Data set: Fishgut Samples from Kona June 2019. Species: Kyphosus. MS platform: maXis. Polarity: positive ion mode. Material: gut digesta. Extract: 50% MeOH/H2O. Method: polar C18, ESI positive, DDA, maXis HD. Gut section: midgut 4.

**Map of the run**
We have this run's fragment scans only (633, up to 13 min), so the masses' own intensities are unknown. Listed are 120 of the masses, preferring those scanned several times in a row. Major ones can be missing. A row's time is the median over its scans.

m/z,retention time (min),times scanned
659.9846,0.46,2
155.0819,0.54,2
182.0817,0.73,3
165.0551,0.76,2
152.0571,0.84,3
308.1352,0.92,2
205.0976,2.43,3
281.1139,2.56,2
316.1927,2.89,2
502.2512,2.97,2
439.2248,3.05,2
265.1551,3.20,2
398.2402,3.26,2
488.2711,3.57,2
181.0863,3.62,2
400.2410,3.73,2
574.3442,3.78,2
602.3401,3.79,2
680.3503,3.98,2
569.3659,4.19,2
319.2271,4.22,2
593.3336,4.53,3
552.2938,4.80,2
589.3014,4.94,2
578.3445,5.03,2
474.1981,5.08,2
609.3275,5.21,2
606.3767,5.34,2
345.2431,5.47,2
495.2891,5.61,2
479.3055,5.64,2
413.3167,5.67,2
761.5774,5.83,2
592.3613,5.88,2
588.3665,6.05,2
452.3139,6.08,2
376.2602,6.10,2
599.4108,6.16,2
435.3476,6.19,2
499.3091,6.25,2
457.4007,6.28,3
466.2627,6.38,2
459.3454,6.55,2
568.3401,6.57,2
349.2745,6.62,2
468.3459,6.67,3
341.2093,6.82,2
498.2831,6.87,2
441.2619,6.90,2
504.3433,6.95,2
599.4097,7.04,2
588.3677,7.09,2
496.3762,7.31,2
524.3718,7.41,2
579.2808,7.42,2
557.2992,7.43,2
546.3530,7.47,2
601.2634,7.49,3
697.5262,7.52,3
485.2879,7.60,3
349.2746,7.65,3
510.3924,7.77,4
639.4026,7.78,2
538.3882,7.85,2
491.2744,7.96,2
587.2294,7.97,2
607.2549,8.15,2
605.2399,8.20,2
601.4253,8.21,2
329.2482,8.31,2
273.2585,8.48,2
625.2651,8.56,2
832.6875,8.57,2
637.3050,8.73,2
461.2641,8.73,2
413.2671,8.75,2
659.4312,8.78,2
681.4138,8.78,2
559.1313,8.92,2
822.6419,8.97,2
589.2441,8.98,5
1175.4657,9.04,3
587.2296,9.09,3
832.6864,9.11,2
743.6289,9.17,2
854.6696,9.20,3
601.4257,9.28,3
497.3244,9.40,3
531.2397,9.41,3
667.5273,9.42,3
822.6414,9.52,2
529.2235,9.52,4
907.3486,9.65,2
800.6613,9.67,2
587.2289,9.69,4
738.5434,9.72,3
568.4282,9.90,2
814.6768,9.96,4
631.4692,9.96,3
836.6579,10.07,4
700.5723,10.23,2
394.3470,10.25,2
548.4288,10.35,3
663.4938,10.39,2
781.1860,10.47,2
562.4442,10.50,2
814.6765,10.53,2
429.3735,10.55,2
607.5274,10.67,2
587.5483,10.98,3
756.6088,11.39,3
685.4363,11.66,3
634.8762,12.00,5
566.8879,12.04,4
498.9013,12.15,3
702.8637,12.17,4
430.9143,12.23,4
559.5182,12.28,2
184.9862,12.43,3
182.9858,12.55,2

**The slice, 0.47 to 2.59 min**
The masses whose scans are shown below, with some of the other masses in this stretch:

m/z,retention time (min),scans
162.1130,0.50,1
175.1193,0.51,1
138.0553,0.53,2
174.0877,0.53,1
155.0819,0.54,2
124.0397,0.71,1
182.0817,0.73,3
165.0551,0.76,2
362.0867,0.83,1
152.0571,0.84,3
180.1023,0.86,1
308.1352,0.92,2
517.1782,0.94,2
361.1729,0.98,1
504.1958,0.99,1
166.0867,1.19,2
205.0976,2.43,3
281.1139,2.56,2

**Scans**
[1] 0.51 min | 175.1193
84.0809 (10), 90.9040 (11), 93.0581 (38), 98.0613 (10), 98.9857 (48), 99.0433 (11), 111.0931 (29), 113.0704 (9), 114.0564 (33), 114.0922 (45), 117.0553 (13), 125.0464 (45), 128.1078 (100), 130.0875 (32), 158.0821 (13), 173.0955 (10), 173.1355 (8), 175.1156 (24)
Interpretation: Ion formula probably C6H15N4O2+. A better scan would help confirm this.

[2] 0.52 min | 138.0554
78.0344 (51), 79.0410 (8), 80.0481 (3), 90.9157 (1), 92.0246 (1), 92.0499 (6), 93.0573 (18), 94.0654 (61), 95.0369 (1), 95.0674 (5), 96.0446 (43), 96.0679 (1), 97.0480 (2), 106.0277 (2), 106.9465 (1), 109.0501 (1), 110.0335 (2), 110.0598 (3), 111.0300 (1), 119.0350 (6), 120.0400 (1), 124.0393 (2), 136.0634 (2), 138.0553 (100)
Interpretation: Level 3: C7H7NO2 | [M+H]+ | Homarine or isomer | C[n+]1ccccc1C(=O)[O-].
Assigned peaks: 78.0344: C5H4N+ | 79.0410: C5H5N+• | 92.0499: C6H6N+ | 93.0573: C6H7N+• | 94.0654: C6H8N+ | 138.0553: precursor

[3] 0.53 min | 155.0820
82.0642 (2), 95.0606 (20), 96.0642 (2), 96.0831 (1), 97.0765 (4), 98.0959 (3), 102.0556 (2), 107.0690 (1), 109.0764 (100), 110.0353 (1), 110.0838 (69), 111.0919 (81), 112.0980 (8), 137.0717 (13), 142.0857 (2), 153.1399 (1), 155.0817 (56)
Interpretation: The ion is C7H11N2O2+.
Ranked candidates for C7H10N2O2 [M+H]+: 2-(3,5-dimethylimidazol-4-yl)acetic acid, Cc1ncn(C)c1CC(=O)O: 9% | 2-(2,3-dimethylimidazol-4-yl)acetic acid, Cc1ncc(CC(=O)O)n1C: 3% | other: 88%
Assigned peaks: 95.0606: C5H7N2+ | 109.0764: C6H9N2+ | 111.0919: C6H11N2+ | 137.0717: C7H9N2O+ | 155.0817: precursor

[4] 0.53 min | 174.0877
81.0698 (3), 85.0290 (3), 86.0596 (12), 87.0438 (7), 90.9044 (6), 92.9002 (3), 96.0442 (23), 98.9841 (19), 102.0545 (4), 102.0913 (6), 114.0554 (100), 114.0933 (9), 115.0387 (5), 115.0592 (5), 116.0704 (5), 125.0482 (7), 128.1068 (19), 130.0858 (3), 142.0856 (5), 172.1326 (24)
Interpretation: The ion is C6H12N3O3+. A better scan would help confirm this.
Assigned peaks: 86.0596: C4H8NO+ | 87.0438: C4H7O2+ | 96.0442: C5H6NO+ | 102.0545: C4H8NO2+ | 102.0913: C5H12NO+ | 114.0554: C5H8NO2+ | 115.0387: C5H7O3+ | 116.0704: C5H10NO2+

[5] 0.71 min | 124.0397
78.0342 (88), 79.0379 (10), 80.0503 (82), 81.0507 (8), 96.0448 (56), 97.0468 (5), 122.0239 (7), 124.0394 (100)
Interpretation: Likely nicotinic acid, O=C(O)c1cccnc1 (C6H5NO2, [M+H]+).
Ranked candidates for C6H5NO2 [M+H]+: nicotinic acid, O=C(O)c1cccnc1: 89% | other: 11%
Assigned peaks: 78.0342: C5H4N+ | 80.0503: C5H6N+ | 96.0448: C5H6NO+ | 124.0394: precursor

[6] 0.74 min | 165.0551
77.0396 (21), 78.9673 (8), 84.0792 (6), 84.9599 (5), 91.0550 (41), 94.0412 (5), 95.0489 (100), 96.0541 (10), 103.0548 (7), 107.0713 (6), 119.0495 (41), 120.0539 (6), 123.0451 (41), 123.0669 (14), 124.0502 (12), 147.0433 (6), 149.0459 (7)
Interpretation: The ion is C9H9O3+.
Assigned peaks: 77.0396: C6H5+ | 91.0550: C7H7+ | 95.0489: C6H7O+ | 103.0548: C8H7+ | 119.0495: C8H7O+ | 123.0451: C7H7O2+

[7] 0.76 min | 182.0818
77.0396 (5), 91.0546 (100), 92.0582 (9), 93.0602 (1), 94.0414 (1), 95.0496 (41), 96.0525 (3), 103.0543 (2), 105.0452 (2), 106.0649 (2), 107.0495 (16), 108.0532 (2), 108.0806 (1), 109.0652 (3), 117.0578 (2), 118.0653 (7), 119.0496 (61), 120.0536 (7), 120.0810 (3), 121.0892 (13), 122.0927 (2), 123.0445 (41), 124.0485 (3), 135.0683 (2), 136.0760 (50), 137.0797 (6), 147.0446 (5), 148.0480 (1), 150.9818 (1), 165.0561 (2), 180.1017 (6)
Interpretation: Level 2: Tyrosine | C9H11NO3 | [M+H]+ | NC(Cc1ccc(O)cc1)C(=O)O.
Assigned peaks: 77.0396: C6H5+ phenyl | 91.0546: C7H7+ benzyl/tropylium | 95.0496: C6H7O+ from *c1ccc(O)cc1 | 103.0543: C8H7+ | 107.0495: C7H7O+ hydroxybenzyl | 109.0652: C7H9O+ from *Cc1ccc(O)cc1 | 118.0653: C8H8N+ | 119.0496: C8H7O+ | 123.0445: C7H7O2+ | 136.0760: C8H10NO+ tyrosine immonium | 147.0446: C9H7O2+ | 165.0561: C9H9O3+

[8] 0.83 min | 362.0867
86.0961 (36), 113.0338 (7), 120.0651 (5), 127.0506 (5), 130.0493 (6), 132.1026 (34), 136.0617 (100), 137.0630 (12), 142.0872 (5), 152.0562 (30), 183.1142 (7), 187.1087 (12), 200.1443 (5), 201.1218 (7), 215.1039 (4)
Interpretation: Likely formula C11H16N5O7P ([M+H]+, ion C11H17N5O7P+).
Assigned peaks: 86.0961: C5H12N+ | 120.0651: C4H10NO3+ | 127.0506: C5H7N2O2+ | 132.1026: C6H14NO2+ | 142.0872: C7H12NO2+ | 183.1142: C9H15N2O2+ | 187.1087: C8H15N2O3+ | 215.1039: C9H15N2O4+

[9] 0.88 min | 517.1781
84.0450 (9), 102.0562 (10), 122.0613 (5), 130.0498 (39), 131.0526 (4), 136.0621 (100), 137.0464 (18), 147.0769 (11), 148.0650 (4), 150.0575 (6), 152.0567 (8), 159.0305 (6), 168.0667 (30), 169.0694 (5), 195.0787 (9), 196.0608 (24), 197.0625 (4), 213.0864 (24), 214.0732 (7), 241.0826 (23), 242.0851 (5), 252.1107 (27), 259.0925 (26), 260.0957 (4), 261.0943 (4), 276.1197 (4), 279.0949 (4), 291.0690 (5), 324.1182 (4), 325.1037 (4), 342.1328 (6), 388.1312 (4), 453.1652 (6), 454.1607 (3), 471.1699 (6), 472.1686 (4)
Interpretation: Likely formula C20H28N4O12 ([M+H]+, ion C20H29N4O12+).
Assigned peaks: 84.0450: C4H6NO+ | 102.0562: C4H8NO2+ | 122.0613: C7H8NO+ | 130.0498: C5H8NO3+ | 137.0464: C5H5N4O+ | 147.0769: C5H11N2O3+ | 152.0567: C4H10NO5+ | 168.0667: C8H10NO3+ | 196.0608: C9H10NO4+ | 241.0826: C10H13N2O5+ | 252.1107: C12H16N2O4+• | 259.0925: C10H15N2O6+ | 291.0690: C6H15N2O11+

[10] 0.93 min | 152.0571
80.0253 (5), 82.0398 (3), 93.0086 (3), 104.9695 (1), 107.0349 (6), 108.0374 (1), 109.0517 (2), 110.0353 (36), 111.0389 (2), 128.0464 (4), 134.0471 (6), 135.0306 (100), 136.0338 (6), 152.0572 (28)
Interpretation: guanine, C5H5N5O, [M+H]+, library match (level 2). SMILES Nc1nc(=O)c2[nH]cnc2[nH]1 Alternative with the same formula: Isoguanine (Nc1nc(=O)[nH]c2nc[nH]c12).
Assigned peaks: 109.0517: C4H5N4+ | 110.0353: C4H4N3O+ | 134.0471: C5H4N5+ | 135.0306: C5H3N4O+ | 152.0572: precursor

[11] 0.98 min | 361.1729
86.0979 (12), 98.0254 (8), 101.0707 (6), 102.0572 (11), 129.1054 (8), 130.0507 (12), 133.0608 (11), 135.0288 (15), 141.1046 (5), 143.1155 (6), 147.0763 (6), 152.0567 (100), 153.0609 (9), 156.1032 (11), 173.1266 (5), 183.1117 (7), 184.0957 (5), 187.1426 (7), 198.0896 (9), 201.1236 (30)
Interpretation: Likely formula C14H24N4O7 ([M+H]+, ion C14H25N4O7+). A better scan would help confirm this.
Assigned peaks: 101.0707: C4H9N2O+ | 130.0507: C5H8NO3+ | 133.0608: C4H9N2O3+ | 135.0288: C4H7O5+ | 147.0763: C5H11N2O3+ | 152.0567: C4H10NO5+ | 156.1032: C8H14NO2+ | 201.1236: C9H17N2O3+

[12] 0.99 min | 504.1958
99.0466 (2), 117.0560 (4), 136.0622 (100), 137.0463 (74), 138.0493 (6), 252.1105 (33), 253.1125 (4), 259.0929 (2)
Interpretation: Low-mass fragments fit 137.0463 C5H5N4O+, 136.0622 C5H6N5+. No confident formula. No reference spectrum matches.

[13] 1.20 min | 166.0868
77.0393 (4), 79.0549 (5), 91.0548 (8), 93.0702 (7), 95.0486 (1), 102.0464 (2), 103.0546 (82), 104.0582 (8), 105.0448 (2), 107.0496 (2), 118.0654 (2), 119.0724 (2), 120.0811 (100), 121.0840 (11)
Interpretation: Level 2: Phenylalanine | C9H11NO2 | [M+H]+ | NC(Cc1ccccc1)C(=O)O.
Assigned peaks: 79.0549: C6H7+ from *c1ccccc1 | 91.0548: C7H7+ benzyl/tropylium | 93.0702: C7H9+ from *Cc1ccccc1 | 95.0486: C6H7O+ | 103.0546: C8H7+ | 107.0496: C7H7O+ | 118.0654: C8H8N+ | 120.0811: C8H10N+ phenylalanine immonium

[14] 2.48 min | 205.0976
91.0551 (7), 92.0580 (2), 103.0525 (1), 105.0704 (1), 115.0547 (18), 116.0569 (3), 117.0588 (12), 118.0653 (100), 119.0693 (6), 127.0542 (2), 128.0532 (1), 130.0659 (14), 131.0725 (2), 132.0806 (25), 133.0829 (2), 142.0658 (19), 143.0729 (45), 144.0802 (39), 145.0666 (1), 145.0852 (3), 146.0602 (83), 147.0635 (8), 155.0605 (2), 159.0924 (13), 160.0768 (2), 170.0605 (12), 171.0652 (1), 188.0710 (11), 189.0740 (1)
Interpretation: Level 2: Tryptophan | C11H12N2O2 | [M+H]+ | NC(Cc1c[nH]c2ccccc12)C(=O)O.
Assigned peaks: 91.0551: C7H7+ | 115.0547: C9H7+ | 118.0653: C8H8N+ from *c1c[nH]c2ccccc12 | 127.0542: C10H7+ | 130.0659: C9H8N+ indolylmethyl (quinolinium) | 132.0806: C9H10N+ from *Cc1c[nH]c2ccccc12 | 142.0658: C10H8N+ | 143.0729: C10H9N+• | 146.0602: C9H8NO+ | 159.0924: C10H11N2+ tryptophan immonium | 170.0605: C11H8NO+ | 188.0710: C11H10NO2+

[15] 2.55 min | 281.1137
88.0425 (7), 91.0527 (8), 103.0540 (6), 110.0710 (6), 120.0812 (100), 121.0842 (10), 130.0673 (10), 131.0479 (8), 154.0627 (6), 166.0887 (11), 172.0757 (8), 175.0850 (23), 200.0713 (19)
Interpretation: C13H16N2O5, seen as [M+H]+. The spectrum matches Asp-Phe, NC(CC(=O)O)C(=O)NC(Cc1ccccc1)C(=O)O (MSI level 2).
Assigned peaks: 103.0540: C8H7+ | 120.0812: C8H10N+ phenylalanine immonium | 172.0757: C11H10NO+ | 200.0713: C12H10NO2+

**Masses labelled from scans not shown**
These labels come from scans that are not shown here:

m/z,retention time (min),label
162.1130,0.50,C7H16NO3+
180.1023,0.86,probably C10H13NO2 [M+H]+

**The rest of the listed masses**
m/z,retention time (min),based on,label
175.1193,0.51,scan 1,tentatively C6H15N4O2+
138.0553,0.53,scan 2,"tentatively Homarine or an isomer, C7H7NO2 [M+H]+"
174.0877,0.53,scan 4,probably C6H12N3O3+
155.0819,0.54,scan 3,C7H11N2O2+
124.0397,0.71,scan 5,"likely nicotinic acid, C6H5NO2 [M+H]+"
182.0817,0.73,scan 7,"putatively Tyrosine, C9H11NO3 [M+H]+"
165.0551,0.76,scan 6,C9H9O3+
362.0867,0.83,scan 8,probably C11H16N5O7P [M+H]+
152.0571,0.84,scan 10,"putatively guanine or an isomer, C5H5N5O [M+H]+"
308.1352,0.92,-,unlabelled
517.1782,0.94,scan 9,probably C20H28N4O12 [M+H]+
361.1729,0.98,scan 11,probably C14H24N4O7 [M+H]+
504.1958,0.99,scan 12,unlabelled
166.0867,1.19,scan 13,"putatively Phenylalanine, C9H11NO2 [M+H]+"
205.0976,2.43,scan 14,"putatively Tryptophan, C11H12N2O2 [M+H]+"
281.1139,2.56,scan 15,"putatively Asp-Phe, C13H16N2O5 [M+H]+"